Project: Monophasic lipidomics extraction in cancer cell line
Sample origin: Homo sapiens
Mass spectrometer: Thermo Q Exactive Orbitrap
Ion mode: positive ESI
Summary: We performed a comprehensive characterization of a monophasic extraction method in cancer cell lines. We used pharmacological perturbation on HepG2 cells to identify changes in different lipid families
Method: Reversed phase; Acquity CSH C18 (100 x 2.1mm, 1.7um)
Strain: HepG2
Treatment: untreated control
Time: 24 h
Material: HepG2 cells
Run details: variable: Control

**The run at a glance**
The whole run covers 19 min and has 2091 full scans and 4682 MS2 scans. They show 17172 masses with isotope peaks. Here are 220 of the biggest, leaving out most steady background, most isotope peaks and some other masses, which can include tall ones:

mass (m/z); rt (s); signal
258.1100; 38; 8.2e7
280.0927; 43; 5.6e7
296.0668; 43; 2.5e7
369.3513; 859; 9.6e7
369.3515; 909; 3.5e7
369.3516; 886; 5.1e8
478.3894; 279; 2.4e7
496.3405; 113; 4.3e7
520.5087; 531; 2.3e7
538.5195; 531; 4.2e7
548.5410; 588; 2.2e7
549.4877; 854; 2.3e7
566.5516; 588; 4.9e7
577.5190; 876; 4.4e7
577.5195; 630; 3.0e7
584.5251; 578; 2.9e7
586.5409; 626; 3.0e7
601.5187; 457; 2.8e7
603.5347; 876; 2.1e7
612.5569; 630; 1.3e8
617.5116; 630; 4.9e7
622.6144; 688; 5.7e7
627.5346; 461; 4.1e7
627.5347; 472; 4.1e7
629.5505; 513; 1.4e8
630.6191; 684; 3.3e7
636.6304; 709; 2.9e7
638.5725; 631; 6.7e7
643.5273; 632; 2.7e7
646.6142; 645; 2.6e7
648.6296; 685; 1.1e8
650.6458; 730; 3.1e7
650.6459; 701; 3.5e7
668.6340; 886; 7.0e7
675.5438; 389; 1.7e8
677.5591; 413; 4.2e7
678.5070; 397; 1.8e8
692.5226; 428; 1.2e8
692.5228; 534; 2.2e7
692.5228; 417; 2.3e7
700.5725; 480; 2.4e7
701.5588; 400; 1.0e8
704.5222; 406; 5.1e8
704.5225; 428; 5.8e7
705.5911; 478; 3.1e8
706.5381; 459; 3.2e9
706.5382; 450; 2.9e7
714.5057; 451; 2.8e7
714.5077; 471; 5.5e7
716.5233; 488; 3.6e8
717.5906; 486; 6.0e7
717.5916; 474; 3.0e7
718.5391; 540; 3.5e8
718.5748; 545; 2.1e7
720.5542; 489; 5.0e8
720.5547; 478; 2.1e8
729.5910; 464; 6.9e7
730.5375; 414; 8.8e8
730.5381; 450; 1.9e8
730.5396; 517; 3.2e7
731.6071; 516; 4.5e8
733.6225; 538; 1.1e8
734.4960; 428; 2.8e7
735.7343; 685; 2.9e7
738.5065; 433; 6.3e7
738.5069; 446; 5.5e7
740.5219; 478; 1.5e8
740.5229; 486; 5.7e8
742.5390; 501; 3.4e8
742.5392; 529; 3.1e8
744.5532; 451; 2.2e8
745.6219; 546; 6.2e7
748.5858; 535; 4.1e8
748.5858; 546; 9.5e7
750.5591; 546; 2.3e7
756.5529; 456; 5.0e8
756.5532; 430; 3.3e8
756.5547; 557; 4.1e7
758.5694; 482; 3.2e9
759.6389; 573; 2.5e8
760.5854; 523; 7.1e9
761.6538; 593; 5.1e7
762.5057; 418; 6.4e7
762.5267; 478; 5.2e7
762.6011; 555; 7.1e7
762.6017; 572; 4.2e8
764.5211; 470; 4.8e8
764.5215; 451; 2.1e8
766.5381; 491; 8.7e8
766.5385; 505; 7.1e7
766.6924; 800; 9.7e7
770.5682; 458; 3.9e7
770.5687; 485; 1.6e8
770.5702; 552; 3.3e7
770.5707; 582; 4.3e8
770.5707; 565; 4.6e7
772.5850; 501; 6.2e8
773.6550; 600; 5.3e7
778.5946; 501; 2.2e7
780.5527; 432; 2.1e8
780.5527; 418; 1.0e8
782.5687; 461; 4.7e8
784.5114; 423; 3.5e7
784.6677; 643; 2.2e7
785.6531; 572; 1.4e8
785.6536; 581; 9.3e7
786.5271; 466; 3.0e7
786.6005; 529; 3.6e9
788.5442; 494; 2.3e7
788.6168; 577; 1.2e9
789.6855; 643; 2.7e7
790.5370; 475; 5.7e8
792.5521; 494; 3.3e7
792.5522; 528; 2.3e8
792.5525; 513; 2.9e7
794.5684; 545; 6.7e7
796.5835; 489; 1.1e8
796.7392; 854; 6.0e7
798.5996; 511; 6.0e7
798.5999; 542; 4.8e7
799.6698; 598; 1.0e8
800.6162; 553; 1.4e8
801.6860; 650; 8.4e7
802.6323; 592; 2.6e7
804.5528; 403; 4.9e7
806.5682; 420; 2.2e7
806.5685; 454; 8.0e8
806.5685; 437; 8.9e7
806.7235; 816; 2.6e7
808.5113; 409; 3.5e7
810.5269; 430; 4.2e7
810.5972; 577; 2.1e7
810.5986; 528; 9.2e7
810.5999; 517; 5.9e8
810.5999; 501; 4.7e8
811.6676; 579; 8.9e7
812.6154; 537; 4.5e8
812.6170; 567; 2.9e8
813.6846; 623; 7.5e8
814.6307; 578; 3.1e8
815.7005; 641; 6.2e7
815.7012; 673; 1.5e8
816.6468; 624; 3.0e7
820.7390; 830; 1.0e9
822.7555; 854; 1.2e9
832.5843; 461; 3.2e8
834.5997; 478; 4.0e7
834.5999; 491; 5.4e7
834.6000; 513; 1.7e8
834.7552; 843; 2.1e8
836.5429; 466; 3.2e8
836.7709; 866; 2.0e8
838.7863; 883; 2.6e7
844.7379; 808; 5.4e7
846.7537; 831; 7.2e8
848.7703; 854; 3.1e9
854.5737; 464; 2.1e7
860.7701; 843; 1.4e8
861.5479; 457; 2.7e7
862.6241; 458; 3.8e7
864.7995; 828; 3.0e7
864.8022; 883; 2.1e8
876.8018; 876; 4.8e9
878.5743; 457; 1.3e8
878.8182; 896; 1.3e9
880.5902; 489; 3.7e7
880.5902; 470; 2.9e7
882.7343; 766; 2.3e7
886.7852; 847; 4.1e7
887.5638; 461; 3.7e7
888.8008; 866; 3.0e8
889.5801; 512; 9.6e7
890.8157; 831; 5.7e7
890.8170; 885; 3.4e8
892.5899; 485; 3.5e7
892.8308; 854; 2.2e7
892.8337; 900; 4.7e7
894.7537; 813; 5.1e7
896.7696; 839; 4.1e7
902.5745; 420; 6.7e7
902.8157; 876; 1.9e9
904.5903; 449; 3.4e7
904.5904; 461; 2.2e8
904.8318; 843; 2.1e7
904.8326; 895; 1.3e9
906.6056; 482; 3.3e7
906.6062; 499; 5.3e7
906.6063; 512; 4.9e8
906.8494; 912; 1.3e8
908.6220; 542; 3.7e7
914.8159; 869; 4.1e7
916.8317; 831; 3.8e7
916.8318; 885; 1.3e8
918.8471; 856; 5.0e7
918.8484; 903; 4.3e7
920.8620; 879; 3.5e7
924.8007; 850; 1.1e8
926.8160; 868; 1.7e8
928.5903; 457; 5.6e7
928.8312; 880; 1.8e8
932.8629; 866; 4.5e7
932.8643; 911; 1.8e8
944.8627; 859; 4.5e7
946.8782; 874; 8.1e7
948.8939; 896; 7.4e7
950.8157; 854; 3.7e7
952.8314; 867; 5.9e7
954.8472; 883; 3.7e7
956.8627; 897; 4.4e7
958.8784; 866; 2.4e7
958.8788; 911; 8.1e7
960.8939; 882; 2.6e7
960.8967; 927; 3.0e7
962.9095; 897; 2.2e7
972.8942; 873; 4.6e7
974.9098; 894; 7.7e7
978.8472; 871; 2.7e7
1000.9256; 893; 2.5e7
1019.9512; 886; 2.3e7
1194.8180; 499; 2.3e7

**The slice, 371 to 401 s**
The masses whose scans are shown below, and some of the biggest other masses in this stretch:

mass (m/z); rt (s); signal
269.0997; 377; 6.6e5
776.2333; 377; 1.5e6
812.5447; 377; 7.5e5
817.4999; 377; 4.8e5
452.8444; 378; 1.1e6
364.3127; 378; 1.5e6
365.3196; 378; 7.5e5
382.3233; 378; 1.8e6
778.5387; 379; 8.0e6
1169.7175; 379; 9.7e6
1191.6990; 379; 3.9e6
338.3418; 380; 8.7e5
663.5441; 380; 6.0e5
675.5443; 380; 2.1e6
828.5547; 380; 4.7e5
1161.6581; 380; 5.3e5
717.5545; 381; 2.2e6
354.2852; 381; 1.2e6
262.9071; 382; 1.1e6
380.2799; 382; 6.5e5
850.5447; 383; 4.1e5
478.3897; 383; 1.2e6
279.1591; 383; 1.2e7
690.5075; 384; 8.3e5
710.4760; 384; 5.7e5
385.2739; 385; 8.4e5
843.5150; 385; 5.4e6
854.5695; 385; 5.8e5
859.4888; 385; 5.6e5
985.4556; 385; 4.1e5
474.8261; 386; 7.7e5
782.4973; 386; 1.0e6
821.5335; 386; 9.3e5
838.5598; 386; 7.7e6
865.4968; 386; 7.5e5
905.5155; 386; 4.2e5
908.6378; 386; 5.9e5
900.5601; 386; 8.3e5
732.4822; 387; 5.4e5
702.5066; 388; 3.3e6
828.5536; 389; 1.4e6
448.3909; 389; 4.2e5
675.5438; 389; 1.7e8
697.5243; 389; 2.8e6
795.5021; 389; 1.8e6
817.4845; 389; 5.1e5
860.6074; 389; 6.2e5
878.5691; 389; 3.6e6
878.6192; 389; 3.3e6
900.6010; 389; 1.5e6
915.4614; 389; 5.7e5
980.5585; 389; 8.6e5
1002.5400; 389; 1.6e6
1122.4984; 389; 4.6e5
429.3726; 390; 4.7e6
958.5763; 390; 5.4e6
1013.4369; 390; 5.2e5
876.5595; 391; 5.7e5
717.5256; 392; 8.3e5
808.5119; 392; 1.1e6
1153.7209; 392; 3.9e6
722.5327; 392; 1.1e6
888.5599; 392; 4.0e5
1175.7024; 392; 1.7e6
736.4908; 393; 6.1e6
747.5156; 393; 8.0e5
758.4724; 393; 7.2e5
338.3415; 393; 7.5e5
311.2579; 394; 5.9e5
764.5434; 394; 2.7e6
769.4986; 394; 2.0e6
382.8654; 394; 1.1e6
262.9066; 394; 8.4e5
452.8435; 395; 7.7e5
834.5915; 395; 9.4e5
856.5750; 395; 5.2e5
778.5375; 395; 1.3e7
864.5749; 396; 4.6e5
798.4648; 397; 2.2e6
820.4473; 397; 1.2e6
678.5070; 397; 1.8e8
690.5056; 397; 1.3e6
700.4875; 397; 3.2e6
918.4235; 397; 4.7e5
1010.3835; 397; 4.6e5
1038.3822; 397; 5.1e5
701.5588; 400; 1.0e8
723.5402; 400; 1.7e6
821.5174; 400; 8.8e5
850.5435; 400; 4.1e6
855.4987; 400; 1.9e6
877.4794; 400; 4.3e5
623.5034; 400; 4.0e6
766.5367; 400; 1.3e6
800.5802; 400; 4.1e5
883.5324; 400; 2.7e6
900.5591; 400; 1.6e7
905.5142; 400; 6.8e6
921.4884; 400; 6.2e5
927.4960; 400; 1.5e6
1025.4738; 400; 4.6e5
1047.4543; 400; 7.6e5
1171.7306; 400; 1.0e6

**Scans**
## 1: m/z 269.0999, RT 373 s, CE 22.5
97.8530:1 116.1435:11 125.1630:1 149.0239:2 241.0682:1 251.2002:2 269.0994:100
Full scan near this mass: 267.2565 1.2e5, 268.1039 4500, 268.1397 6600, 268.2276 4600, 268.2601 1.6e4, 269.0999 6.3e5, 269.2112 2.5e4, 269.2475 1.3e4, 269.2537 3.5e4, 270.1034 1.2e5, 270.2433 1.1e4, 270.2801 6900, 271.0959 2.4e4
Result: Precursor loses C2H4 to 241.0682. Formula: undetermined. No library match.

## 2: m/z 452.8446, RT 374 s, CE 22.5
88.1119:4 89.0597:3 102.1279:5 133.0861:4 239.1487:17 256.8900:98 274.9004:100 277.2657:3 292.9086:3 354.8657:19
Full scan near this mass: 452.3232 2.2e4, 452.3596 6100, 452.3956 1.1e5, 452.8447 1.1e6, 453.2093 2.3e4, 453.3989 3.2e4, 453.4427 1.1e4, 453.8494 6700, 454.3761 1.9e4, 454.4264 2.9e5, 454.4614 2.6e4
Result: Reads as inorganic or metal-containing ion.

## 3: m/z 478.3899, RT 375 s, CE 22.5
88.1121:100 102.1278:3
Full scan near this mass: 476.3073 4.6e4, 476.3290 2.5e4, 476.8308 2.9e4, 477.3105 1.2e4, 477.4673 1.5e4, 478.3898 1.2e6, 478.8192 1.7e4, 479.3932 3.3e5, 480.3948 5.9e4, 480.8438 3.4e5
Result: The ion is C29H52NO4+.
Annotated peaks:
88.1121 C5H14N+

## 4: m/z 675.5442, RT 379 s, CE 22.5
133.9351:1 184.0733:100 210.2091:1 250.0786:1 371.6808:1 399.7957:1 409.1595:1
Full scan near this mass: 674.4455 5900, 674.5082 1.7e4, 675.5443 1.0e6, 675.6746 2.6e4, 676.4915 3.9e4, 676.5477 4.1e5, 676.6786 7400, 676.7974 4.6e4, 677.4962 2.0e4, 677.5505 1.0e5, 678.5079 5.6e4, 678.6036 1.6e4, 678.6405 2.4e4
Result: SM 32:1;O2, C37H75N2O6P, [M+H]+; sphingomyelin by its class-specific fragments.
Annotated peaks:
184.0733 C5H15NO4P+

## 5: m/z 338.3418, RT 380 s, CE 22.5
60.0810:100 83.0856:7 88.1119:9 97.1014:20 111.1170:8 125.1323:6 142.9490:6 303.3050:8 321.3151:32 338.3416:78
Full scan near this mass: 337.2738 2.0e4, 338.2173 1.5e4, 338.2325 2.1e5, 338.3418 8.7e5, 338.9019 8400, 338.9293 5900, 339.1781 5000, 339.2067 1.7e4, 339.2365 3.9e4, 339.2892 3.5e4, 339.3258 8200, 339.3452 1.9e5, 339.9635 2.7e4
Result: Ion C22H44NO+, likely [M+H]+ of C22H43NO; structure open.
Annotated peaks:
60.0810 C3H10N+
83.0856 C6H11+
88.1119 C5H14N+
97.1014 C7H13+
111.1170 C8H15+
125.1323 C9H17+
303.3050 C22H39+ (loss of H2O + NH3)
321.3151 C22H41O+ (loss of NH3)
338.3416 C22H44NO+ (precursor)

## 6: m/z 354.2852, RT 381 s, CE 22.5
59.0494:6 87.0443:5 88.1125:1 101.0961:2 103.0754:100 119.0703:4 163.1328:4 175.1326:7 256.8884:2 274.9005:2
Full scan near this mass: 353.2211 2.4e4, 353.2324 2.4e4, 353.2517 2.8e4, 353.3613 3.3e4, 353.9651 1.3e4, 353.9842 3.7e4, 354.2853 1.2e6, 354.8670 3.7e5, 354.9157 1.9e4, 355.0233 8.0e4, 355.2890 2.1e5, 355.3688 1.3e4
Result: Ion C17H40NO6+, likely [M+NH4]+ of C17H36O6; structure open. Likely class: Organooxygen compounds.
Ranked candidates for C17H36O6 [M+NH4]+:
CCCCOCCOCCOCOCCOCCOCCCC 0.28
other 0.72
Annotated peaks:
59.0494 C3H7O+
87.0443 C4H7O2+
103.0754 C5H11O2+
175.1326 C9H19O3+

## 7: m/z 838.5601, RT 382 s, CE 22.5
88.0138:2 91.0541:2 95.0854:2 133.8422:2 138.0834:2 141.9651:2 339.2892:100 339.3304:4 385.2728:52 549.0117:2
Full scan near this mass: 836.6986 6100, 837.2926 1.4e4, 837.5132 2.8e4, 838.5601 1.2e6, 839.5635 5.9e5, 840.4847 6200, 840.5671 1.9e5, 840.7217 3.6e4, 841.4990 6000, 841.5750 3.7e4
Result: The ion is C46H81NO10P+. Likely class: Glycerophospholipids.
Annotated peaks:
339.2892 C21H39O3+

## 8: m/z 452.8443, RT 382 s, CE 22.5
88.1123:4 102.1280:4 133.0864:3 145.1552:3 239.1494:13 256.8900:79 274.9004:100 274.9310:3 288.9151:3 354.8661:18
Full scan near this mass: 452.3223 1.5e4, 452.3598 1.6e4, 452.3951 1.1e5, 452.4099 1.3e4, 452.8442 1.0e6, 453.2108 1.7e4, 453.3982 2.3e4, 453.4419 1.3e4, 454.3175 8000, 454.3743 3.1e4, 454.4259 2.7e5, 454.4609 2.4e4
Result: Reads as inorganic or metal-containing ion.

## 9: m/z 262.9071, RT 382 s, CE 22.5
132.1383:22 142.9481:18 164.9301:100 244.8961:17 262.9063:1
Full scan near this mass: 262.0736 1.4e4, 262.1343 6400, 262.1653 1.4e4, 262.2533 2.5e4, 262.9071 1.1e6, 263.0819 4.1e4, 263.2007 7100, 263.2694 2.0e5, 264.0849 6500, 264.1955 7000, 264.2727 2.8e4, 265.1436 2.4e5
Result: Reads as inorganic or metal-containing ion.

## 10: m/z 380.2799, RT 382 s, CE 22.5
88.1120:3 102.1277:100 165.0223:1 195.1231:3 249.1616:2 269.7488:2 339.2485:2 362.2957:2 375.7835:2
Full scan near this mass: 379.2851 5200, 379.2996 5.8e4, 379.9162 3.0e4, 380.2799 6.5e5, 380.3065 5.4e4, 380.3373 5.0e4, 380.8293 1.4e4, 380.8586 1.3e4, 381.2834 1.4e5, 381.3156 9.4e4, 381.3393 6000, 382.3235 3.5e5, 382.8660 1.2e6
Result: Tentative composition C22H38NO4+.
Annotated peaks:
102.1277 C6H16N+

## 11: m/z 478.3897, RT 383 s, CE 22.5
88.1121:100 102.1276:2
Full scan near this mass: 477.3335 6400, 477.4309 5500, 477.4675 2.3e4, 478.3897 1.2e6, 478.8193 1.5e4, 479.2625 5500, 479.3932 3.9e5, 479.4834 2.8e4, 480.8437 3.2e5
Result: The ion is C29H52NO4+.
Annotated peaks:
88.1121 C5H14N+

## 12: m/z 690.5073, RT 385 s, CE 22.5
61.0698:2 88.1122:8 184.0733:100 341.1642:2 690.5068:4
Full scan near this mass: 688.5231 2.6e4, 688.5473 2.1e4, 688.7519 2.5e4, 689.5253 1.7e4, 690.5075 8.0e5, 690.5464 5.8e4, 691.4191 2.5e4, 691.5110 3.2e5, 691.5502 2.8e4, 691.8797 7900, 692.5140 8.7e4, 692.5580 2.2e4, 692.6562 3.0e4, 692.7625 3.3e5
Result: [M+H]+ of PC 29:1, C37H72NO8P.
Annotated peaks:
88.1122 C5H14N+
184.0733 C5H15NO4P+
690.5068 C37H73NO8P+ (precursor)

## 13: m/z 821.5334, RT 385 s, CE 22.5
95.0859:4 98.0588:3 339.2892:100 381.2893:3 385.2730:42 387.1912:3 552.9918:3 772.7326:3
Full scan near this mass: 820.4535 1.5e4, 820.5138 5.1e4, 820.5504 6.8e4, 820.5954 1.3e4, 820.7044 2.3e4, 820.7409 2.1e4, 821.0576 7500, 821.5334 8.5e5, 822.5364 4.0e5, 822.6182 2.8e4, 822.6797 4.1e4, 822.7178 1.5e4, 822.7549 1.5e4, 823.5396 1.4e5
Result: Comes out with scan 7, and the two masses fit one molecule, C46H77O10P, as [M+NH4]+ there and [M+H]+ here. That would make the ion C46H78O10P+.
Annotated peaks:
339.2892 C21H39O3+

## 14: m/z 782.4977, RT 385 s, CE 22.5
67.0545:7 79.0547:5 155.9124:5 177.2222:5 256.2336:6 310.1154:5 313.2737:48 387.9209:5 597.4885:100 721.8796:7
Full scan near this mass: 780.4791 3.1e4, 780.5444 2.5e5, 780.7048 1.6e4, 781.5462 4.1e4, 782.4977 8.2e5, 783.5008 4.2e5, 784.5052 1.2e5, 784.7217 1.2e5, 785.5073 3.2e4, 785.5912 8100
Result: [M+H]+ of PS 36:5, C42H72NO10P (rule-based lipid annotation).
Annotated peaks:
67.0545 C5H7+
79.0547 C6H7+
313.2737 C19H37O3+

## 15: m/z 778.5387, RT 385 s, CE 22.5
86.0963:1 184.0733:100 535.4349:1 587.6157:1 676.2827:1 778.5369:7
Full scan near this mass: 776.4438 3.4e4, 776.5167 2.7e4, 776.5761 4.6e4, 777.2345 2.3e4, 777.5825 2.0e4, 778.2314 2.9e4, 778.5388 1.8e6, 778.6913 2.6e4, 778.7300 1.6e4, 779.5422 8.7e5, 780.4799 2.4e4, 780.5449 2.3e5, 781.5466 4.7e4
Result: PC 36:6, C44H76NO8P, [M+H]+; phosphatidylcholine by its class-specific fragments. Sum composition; the individual chains are not resolved.
Annotated peaks:
184.0733 C5H15NO4P+
778.5369 C44H77NO8P+ (precursor)

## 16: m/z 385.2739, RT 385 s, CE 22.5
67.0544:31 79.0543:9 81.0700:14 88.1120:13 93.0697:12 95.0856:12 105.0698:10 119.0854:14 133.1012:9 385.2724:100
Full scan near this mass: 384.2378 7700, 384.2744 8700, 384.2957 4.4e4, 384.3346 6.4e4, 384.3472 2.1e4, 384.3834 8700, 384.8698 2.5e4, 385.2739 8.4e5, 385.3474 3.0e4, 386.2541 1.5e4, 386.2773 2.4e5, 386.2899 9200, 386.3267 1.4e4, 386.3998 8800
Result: Appears at about the same time as scan 7, whose fragments include this mass, so it may be a piece broken off in the ion source. From this scan alone: The ion is C25H37O3+.
Annotated peaks:
67.0544 C5H7+
79.0543 C6H7+
81.0700 C6H9+
93.0697 C7H9+
95.0856 C7H11+
105.0698 C8H9+
119.0854 C9H11+
133.1012 C10H13+
385.2724 C25H37O3+ (precursor)

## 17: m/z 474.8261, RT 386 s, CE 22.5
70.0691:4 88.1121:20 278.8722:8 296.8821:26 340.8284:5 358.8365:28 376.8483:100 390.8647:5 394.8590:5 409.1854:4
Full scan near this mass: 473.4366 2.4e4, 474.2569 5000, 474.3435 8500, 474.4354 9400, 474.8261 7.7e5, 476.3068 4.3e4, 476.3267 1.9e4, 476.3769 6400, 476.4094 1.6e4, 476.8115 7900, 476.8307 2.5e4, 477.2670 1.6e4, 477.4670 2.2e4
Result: Reads as inorganic or metal-containing ion.

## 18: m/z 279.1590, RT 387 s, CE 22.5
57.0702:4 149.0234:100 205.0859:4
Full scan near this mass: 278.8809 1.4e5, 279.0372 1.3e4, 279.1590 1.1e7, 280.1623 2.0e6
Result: Ion C16H23O4+, likely [M+H]+ of C16H22O4; structure open. Likely class: Benzene and substituted derivatives.
Ranked candidates for C16H22O4 [M+H]+:
Dibutyl phthalate, CCCCOC(=O)c1ccccc1C(=O)OCCCC 0.44
Diisobutyl phthalate, CC(C)COC(=O)c1ccccc1C(=O)OCC(C)C 0.07
Butyl isobutyl phthalate, CCCCOC(=O)c1ccccc1C(=O)OCC(C)C 0.06
Octyl hydrogen phthalate, CCCCCCCCOC(=O)c1ccccc1C(=O)O 0.05
other 0.38
Annotated peaks:
149.0234 C8H5O3+

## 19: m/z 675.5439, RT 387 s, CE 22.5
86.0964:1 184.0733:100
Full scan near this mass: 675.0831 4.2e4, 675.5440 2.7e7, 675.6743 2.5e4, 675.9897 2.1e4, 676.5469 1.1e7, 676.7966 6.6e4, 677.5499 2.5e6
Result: Ion C37H76N2O6P+, likely [M+H]+ of C37H75N2O6P; structure open.
Annotated peaks:
184.0733 C5H15NO4P+

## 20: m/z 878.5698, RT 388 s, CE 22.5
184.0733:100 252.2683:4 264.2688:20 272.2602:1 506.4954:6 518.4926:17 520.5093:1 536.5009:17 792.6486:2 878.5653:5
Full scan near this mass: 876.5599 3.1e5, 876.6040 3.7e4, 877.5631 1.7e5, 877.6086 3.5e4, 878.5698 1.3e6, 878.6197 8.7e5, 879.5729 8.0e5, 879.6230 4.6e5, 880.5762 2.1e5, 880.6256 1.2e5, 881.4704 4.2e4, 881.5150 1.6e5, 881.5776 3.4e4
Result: Level 3: PC 44:12 | C52H80NO8P | [M+H]+.
Annotated peaks:
184.0733 C5H15NO4P+
264.2688 C18H34N+
506.4954 C33H64NO2+
518.4926 C34H64NO2+
536.5009 C34H66NO3+
878.5653 C52H81NO8P+ (precursor)

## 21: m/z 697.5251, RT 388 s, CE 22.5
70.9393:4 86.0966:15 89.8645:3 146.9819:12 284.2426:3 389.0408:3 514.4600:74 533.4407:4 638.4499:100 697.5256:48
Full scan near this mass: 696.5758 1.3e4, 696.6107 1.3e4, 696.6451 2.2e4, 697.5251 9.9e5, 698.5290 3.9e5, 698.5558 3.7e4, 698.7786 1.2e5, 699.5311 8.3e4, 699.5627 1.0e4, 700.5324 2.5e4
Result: Comes out with scan 19, and the two masses fit one molecule, C37H75N2O6P, as [M+H]+ there and [M+Na]+ here. [M+Na]+ of SM 32:1;O2, C37H75N2O6P.
Annotated peaks:
86.0966 C5H12N+
146.9819 C2H5NaO4P+
638.4499 C34H66NNaO6P+ (loss of C3H9N)
697.5256 C37H75N2NaO6P+ (precursor)

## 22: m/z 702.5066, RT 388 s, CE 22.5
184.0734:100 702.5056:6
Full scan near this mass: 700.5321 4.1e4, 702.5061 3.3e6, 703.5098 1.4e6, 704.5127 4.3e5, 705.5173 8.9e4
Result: Ion C38H73NO8P+, likely [M+H]+ of C38H72NO8P; structure open. Likely class: Glycerophospholipids. A better scan would help confirm this.
Annotated peaks:
184.0734 C5H15NO4P+
702.5056 C38H73NO8P+ (precursor)

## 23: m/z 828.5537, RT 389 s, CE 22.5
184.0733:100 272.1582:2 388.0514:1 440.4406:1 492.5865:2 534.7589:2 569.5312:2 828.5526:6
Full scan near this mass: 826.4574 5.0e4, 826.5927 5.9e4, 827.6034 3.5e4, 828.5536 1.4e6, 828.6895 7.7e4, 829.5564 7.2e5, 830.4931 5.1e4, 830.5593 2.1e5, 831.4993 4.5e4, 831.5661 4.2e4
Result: Level 3: PC 40:9 | C48H78NO8P | [M+H]+.
Annotated peaks:
184.0733 C5H15NO4P+
828.5526 C48H79NO8P+ (precursor)

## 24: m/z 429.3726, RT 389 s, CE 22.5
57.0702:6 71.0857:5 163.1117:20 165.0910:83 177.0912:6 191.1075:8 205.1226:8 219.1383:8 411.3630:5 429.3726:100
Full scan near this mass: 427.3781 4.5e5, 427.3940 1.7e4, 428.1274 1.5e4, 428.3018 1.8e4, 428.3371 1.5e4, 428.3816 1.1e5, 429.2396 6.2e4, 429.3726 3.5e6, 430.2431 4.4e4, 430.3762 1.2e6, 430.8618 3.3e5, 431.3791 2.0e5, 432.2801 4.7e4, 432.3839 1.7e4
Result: The ion is C29H49O2+. Likely class: Prenol lipids.
Annotated peaks:
57.0702 C4H9+
71.0857 C5H11+
163.1117 C11H15O+
165.0910 C10H13O2+
177.0912 C11H13O2+
191.1075 C12H15O2+
205.1226 C13H17O2+
219.1383 C14H19O2+
411.3630 C29H47O+ (loss of H2O)
429.3726 C29H49O2+ (precursor)

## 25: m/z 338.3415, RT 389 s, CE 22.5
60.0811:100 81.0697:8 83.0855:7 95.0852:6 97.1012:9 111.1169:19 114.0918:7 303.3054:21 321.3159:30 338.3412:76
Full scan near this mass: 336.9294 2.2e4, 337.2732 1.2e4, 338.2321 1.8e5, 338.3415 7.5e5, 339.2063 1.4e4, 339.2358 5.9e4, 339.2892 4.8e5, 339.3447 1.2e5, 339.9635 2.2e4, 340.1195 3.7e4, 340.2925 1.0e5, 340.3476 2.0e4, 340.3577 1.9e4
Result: The ion is C22H44NO+. Possibly formed in the source.
Annotated peaks:
60.0811 C3H10N+
81.0697 C6H9+
83.0855 C6H11+
95.0852 C7H11+
97.1012 C7H13+
111.1169 C8H15+
114.0918 C6H12NO+
303.3054 C22H39+ (loss of H2O + NH3)
321.3159 C22H41O+ (loss of NH3)
338.3412 C22H44NO+ (precursor)

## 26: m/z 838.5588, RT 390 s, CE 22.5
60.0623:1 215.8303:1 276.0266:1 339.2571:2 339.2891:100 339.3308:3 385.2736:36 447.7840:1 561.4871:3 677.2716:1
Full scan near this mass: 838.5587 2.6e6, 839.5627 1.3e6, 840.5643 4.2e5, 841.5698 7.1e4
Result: The ion is C46H81NO10P+. Likely class: Glycerophospholipids.
Annotated peaks:
339.2891 C21H39O3+

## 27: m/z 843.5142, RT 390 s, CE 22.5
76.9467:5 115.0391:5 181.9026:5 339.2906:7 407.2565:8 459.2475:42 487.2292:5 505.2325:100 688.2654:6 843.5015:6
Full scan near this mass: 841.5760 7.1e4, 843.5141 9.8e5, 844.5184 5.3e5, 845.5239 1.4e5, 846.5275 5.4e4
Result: Elutes with scan 7, and the two masses fit one molecule, C46H77O10P, as [M+NH4]+ there and [M+Na]+ here. So this ion is probably C46H77NaO10P+.
Annotated peaks:
115.0391 C5H7O3+
339.2906 C21H39O3+

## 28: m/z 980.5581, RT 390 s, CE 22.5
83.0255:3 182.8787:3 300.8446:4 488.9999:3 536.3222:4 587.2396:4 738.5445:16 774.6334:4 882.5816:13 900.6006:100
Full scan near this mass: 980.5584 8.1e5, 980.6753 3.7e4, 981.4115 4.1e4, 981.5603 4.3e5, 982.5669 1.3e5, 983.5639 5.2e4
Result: Precursor loses SO3 to 900.6006, H3PO4 to 882.5816. Formula: undetermined. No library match.

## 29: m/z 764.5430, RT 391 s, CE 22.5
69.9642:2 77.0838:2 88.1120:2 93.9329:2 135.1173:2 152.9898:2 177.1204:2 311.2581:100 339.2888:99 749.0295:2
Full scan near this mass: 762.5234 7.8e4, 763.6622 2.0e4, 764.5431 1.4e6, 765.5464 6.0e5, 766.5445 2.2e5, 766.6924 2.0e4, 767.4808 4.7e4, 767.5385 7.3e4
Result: Tentative composition C40H79NO10P+.
Annotated peaks:
311.2581 C19H35O3+
339.2888 C21H39O3+

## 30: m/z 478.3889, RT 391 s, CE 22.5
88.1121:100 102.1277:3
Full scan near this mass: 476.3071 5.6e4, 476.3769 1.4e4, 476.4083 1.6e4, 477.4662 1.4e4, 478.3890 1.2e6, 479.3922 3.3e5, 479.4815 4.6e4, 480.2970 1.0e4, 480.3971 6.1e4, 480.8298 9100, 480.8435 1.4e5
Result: The ion is C29H52NO4+.
Annotated peaks:
88.1121 C5H14N+

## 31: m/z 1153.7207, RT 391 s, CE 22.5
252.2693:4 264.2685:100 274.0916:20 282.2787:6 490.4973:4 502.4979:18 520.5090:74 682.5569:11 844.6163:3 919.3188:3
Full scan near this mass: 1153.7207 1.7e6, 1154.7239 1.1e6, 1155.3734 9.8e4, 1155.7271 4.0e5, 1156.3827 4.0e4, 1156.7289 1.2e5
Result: Tentatively GM3 d18:1/16:0, CCCCCCCCCCCCCC=CC(O)C(COC1OC(CO)C(OC2OC(CO)C(O)C(OC3(C(=O)O)CC(O)C(NC(C)=O)C(C(O)C(O)CO)O3)C2O)C(O)C1O)NC(=O)CCCCCCCCCCCCCCC or a related isomer (C57H104N2O21, [M+H]+). Likely class: Sphingolipids.
Annotated peaks:
264.2685 C18H34N+
274.0916 C11H16NO7+
282.2787 C18H36NO+
502.4979 C34H64NO+
682.5569 C44H74O5+•

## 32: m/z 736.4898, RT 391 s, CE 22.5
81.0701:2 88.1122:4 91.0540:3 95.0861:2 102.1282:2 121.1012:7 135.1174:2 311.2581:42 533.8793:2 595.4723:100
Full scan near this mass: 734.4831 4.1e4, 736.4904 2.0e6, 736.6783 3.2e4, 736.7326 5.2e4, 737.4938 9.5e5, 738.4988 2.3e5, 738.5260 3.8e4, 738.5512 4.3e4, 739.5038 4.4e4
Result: PE 36:6, C41H70NO8P, [M+H]+; phosphatidylethanolamine by its class-specific fragments.
Annotated peaks:
121.1012 C9H13+
311.2581 C19H35O3+
595.4723 C39H63O4+

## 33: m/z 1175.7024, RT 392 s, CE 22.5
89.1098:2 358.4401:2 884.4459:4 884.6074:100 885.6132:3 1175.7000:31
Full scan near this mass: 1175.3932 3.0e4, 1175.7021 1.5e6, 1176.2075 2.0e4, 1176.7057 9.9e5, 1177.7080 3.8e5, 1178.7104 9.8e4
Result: Elutes with scan 31, and the two masses fit one molecule, C57H104N2O21, as [M+H]+ there and [M+Na]+ here. Tentatively GM3 d18:1/16:0, CCCCCCCCCCCCCC=CC(O)C(COC1OC(CO)C(OC2OC(CO)C(O)C(OC3(C(=O)O)CC(O)C(NC(C)=O)C(C(O)C(O)CO)O3)C2O)C(O)C1O)NC(=O)CCCCCCCCCCCCCCC or a related isomer (C57H104N2O21, [M+Na]+). Likely class: Sphingolipids. This ion alone may not settle the call.

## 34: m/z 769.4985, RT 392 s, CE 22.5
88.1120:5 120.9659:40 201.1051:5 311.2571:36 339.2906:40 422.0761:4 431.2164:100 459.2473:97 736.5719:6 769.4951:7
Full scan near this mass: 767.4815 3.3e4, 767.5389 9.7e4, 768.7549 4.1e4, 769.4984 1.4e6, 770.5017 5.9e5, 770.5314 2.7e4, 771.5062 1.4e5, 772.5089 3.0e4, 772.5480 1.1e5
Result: Comes out with scan 29, and the two masses fit one molecule, C40H75O10P, as [M+NH4]+ there and [M+Na]+ here. That would make the ion C40H75NaO10P+.
Annotated peaks:
339.2906 C21H39O3+
431.2164 C19H37NaO7P+
459.2473 C21H41NaO7P+
769.4951 C40H75NaO10P+ (precursor)

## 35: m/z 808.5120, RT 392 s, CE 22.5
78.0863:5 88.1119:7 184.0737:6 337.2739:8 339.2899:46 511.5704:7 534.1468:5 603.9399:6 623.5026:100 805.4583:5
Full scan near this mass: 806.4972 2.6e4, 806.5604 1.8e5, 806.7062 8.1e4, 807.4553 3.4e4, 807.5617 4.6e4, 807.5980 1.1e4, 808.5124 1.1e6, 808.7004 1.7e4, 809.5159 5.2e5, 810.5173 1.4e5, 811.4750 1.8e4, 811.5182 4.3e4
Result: [M+H]+ of PS 38:6, C44H74NO10P (rule-based lipid annotation).
Annotated peaks:
88.1119 C5H14N+
337.2739 C21H37O3+
339.2899 C21H39O3+

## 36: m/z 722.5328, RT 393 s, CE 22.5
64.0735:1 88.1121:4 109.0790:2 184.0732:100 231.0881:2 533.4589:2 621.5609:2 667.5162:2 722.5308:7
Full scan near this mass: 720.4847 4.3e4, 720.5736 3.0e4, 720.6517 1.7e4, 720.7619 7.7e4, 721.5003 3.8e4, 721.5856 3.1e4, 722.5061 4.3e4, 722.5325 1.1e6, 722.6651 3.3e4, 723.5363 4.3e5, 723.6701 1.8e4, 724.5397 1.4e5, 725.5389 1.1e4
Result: Tentatively the lipid PS O-32:0 (C38H76NO9P, [M+H]+).
Annotated peaks:
184.0732 C5H15NO4P+
722.5308 C38H77NO9P+ (precursor)

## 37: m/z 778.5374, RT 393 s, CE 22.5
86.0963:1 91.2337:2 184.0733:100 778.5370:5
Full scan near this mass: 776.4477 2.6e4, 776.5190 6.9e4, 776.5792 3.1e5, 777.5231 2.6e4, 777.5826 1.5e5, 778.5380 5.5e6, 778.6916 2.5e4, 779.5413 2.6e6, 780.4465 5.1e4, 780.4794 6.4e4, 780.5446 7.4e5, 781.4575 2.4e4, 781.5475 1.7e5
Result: Ion C44H77NO8P+, likely [M+H]+ of C44H76NO8P; structure open. Likely class: Glycerophospholipids. A better scan would help confirm this.
Annotated peaks:
184.0733 C5H15NO4P+
778.5370 C44H77NO8P+ (precursor)

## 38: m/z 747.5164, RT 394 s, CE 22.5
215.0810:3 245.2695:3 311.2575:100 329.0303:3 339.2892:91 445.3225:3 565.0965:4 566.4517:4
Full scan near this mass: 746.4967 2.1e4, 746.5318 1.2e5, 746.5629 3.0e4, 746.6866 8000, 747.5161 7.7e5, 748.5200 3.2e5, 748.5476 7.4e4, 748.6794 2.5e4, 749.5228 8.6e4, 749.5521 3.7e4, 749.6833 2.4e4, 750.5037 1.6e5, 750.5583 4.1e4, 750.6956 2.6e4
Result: Elutes with scan 29, and the two masses fit one molecule, C40H75O10P, as [M+NH4]+ there and [M+H]+ here. So this ion is probably C40H76O10P+.
Annotated peaks:
311.2575 C19H35O3+
339.2892 C21H39O3+

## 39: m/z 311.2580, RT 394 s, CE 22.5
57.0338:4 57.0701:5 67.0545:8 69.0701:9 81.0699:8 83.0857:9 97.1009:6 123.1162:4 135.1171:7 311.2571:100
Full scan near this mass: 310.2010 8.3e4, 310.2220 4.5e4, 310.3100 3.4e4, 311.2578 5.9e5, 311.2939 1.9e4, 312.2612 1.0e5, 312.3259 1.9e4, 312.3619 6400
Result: Comes out with scan 32, which has this ion among its fragments, so it may be a piece formed before the scan. Without that clue: The ion is C19H35O3+. Likely class: Glycerolipids.
Annotated peaks:
57.0338 C3H5O+
57.0701 C4H9+
67.0545 C5H7+
69.0701 C5H9+
81.0699 C6H9+
83.0857 C6H11+
97.1009 C7H13+
123.1162 C9H15+
135.1171 C10H15+
311.2571 C19H35O3+ (precursor)

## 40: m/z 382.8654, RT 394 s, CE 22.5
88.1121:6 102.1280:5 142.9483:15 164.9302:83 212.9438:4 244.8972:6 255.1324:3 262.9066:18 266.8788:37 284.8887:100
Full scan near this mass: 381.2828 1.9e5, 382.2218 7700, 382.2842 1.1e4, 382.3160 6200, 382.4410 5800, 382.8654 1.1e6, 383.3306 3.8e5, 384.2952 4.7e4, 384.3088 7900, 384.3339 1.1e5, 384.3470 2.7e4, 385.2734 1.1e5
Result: Reads as inorganic or metal-containing ion.

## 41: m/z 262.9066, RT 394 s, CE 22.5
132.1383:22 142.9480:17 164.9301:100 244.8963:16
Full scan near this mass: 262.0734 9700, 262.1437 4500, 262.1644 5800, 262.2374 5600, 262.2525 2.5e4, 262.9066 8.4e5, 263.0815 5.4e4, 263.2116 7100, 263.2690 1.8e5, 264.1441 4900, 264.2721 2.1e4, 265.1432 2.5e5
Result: Reads as inorganic or metal-containing ion.

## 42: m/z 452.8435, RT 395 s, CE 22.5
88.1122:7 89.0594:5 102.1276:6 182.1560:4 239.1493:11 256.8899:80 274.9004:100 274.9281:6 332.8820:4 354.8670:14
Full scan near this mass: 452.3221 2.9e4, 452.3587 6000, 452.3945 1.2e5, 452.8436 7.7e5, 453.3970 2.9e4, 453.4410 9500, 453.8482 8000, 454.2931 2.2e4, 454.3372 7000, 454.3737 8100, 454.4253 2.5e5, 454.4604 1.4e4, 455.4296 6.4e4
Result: Reads as inorganic or metal-containing ion.

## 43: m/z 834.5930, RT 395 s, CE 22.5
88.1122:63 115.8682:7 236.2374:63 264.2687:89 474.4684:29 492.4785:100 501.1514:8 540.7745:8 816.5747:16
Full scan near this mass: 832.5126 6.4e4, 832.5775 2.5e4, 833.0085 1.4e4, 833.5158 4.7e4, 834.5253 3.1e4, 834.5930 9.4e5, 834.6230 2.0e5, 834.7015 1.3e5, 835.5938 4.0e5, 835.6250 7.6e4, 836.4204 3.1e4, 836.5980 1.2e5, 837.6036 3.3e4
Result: Ion C44H84NO13+, likely [M+H]+ of C44H83NO13; structure open. Likely class: Sphingolipids.
Annotated peaks:
88.1122 C5H14N+
236.2374 C16H30N+
264.2687 C18H34N+
474.4684 C32H60NO+
492.4785 C32H62NO2+

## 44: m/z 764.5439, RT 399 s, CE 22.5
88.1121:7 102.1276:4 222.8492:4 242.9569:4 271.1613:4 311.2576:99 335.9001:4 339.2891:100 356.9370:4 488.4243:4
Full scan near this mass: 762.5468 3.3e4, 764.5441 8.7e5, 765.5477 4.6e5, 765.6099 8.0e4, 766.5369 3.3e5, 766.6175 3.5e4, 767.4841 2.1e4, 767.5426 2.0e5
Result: Tentative composition C40H79NO10P+.
Annotated peaks:
311.2576 C19H35O3+
339.2891 C21H39O3+
488.4243 C28H59NO3P+

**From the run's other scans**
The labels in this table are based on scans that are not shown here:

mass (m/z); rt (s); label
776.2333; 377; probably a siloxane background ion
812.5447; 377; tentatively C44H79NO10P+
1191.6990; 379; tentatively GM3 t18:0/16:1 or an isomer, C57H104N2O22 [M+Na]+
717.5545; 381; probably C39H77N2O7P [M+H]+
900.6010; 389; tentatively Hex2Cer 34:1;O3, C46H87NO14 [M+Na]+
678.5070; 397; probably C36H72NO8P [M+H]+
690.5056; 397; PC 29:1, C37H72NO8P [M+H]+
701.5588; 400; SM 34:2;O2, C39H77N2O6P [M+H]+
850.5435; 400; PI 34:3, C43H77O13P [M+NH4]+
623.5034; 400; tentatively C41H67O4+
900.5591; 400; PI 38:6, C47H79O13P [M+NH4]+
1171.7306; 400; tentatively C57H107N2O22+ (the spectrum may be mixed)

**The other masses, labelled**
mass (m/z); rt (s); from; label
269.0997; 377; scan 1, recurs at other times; unknown (perhaps background, or a peak's tail)
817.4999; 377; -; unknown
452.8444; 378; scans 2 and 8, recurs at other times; probably an inorganic or metal-containing ion (perhaps background, or a peak's tail)
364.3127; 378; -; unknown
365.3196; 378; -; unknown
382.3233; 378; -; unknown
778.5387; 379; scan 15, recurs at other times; PC 36:6, C44H76NO8P [M+H]+ (perhaps background, or a peak's tail)
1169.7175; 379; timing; probably [M+H]+ of the molecule that gives 1191.6990 (tentatively GM3 t18:0/16:1 or an isomer)
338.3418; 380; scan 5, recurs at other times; probably C22H43NO [M+H]+ (perhaps background, or a peak's tail)
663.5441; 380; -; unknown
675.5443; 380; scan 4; SM 32:1;O2, C37H75N2O6P [M+H]+
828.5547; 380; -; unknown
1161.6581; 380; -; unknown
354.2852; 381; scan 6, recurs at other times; probably C17H36O6 [M+NH4]+ (perhaps background, or a peak's tail)
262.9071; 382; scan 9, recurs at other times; probably an inorganic or metal-containing ion (perhaps background, or a peak's tail)
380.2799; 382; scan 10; tentatively C22H38NO4+
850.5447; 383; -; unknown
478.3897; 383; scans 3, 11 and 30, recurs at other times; C29H52NO4+ (perhaps background, or a peak's tail)
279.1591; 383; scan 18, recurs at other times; probably C16H22O4 [M+H]+ (perhaps background, or a peak's tail)
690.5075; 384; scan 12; PC 29:1, C37H72NO8P [M+H]+
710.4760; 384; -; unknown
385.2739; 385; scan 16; C25H37O3+
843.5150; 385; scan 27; probably C46H77O10P [M+Na]+
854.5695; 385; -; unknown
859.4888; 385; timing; probably [M+K]+ of the molecule that gives 843.5150 (C46H77O10P)
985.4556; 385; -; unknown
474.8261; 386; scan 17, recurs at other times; probably an inorganic or metal-containing ion (perhaps background, or a peak's tail)
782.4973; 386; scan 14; PS 36:5, C42H72NO10P [M+H]+
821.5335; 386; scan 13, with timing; probably [M+H]+ of the molecule that gives 843.5150 (C46H77O10P)
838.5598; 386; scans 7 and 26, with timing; probably [M+NH4]+ of the molecule that gives 843.5150 (C46H77O10P)
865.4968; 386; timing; probably [M+2Na-H]+ of the molecule that gives 843.5150 (C46H77O10P)
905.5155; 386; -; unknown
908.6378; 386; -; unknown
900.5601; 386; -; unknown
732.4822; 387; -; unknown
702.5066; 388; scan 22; probably C38H72NO8P [M+H]+
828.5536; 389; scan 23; PC 40:9, C48H78NO8P [M+H]+
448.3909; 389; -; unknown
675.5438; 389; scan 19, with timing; probably [M+H]+ of the molecule that gives 697.5243 (SM 32:1;O2)
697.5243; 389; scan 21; SM 32:1;O2, C37H75N2O6P [M+Na]+
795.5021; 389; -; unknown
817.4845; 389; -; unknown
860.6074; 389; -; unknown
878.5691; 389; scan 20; PC 44:12, C52H80NO8P [M+H]+
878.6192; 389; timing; probably [M+H]+ of the molecule that gives 900.6010 (tentatively Hex2Cer 34:1;O3)
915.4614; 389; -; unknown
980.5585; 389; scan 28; unknown
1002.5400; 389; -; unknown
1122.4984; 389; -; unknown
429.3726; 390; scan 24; C29H49O2+
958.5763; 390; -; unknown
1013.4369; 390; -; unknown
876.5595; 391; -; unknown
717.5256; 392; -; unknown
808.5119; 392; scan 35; PS 38:6, C44H74NO10P [M+H]+
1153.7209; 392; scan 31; tentatively GM3 d18:1/16:0 or an isomer, C57H104N2O21 [M+H]+
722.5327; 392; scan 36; tentatively PS O-32:0, C38H76NO9P [M+H]+
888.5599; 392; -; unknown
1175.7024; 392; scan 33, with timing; probably [M+Na]+ of the molecule that gives 1153.7209 (tentatively GM3 d18:1/16:0 or an isomer)
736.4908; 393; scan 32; PE 36:6, C41H70NO8P [M+H]+
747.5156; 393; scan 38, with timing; probably [M+H]+ of the molecule that gives 764.5434 (tentatively C40H75O10P)
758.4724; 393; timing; probably [M+Na]+ of the molecule that gives 736.4908 (PE 36:6)
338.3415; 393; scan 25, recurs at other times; C22H44NO+ (perhaps background, or a peak's tail)
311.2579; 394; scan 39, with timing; C19H35O3+, probably an in-source fragment of the molecule that gives 736.4908 (PE 36:6)
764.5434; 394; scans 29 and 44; tentatively C40H79NO10P+, which with 747.5156 and 769.4986 fits [M+NH4]+ of C40H75O10P
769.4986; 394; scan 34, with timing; probably [M+Na]+ of the molecule that gives 764.5434 (tentatively C40H75O10P)
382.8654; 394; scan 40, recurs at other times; probably an inorganic or metal-containing ion (perhaps background, or a peak's tail)
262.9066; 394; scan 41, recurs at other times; probably an inorganic or metal-containing ion (perhaps background, or a peak's tail)
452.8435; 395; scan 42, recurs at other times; probably an inorganic or metal-containing ion (perhaps background, or a peak's tail)
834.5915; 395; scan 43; probably C44H83NO13 [M+H]+
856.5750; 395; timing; probably [M+Na]+ of the molecule that gives 834.5915 (C44H83NO13)
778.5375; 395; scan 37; probably C44H76NO8P [M+H]+
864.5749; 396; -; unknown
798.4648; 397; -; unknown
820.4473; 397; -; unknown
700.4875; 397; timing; probably [M+Na]+ of the molecule that gives 678.5070 (C36H72NO8P)
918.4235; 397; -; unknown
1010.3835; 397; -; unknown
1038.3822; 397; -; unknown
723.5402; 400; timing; probably [M+Na]+ of the molecule that gives 701.5588 (SM 34:2;O2)
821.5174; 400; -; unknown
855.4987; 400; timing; probably [M+Na]+ of the molecule that gives 850.5435 (PI 34:3)
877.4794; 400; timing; probably [M+2Na-H]+ of the molecule that gives 850.5435 (PI 34:3)
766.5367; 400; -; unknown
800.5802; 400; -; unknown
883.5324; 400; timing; probably [M+H]+ of the molecule that gives 900.5591 (PI 38:6)
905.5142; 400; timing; probably [M+Na]+ of the molecule that gives 900.5591 (PI 38:6)
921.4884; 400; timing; probably [M+K]+ of the molecule that gives 900.5591 (PI 38:6)
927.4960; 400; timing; probably [M+2Na-H]+ of the molecule that gives 900.5591 (PI 38:6)
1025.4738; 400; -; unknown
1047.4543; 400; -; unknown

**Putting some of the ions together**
- At 379 s, 2 masses probably come from one molecule, tentatively GM3 t18:0/16:1 or an isomer (C57H104N2O22): 1191.6990 [M+Na]+ and 1169.7175 [M+H]+.
- At 385 s, 5 masses probably come from one molecule, C46H77O10P: 843.5150 [M+Na]+, 821.5335 [M+H]+, 838.5598 [M+NH4]+, 859.4888 [M+K]+ and 865.4968 [M+2Na-H]+.
- At 389 s, 2 masses probably come from one molecule, SM 32:1;O2 (C37H75N2O6P): 697.5243 [M+Na]+ and 675.5438 [M+H]+.
- At 389 s, 2 masses probably come from one molecule, tentatively Hex2Cer 34:1;O3 (C46H87NO14): 900.6010 [M+Na]+ and 878.6192 [M+H]+.
- At 392 s, 2 masses probably come from one molecule, tentatively GM3 d18:1/16:0 or an isomer (C57H104N2O21): 1153.7209 [M+H]+ and 1175.7024 [M+Na]+.
- At 393 s, 3 masses probably come from one molecule, PE 36:6 (C41H70NO8P): 736.4908 [M+H]+, 758.4724 [M+Na]+ and 311.2579 fragment.
- At 394 s, 3 masses probably come from one molecule, C40H75O10P: 764.5434 [M+NH4]+, 747.5156 [M+H]+ and 769.4986 [M+Na]+.
- At 395 s, 2 masses probably come from one molecule, C44H83NO13: 834.5915 [M+H]+ and 856.5750 [M+Na]+.
- At 397 s, 2 masses probably come from one molecule, C36H72NO8P: 678.5070 [M+H]+ and 700.4875 [M+Na]+.
- At 400 s, 2 masses probably come from one molecule, SM 34:2;O2 (C39H77N2O6P): 701.5588 [M+H]+ and 723.5402 [M+Na]+.
- At 400 s, 3 masses probably come from one molecule, PI 34:3 (C43H77O13P): 850.5435 [M+NH4]+, 855.4987 [M+Na]+ and 877.4794 [M+2Na-H]+.
- At 400 s, 5 masses probably come from one molecule, PI 38:6 (C47H79O13P): 900.5591 [M+NH4]+, 883.5324 [M+H]+, 905.5142 [M+Na]+, 921.4884 [M+K]+ and 927.4960 [M+2Na-H]+.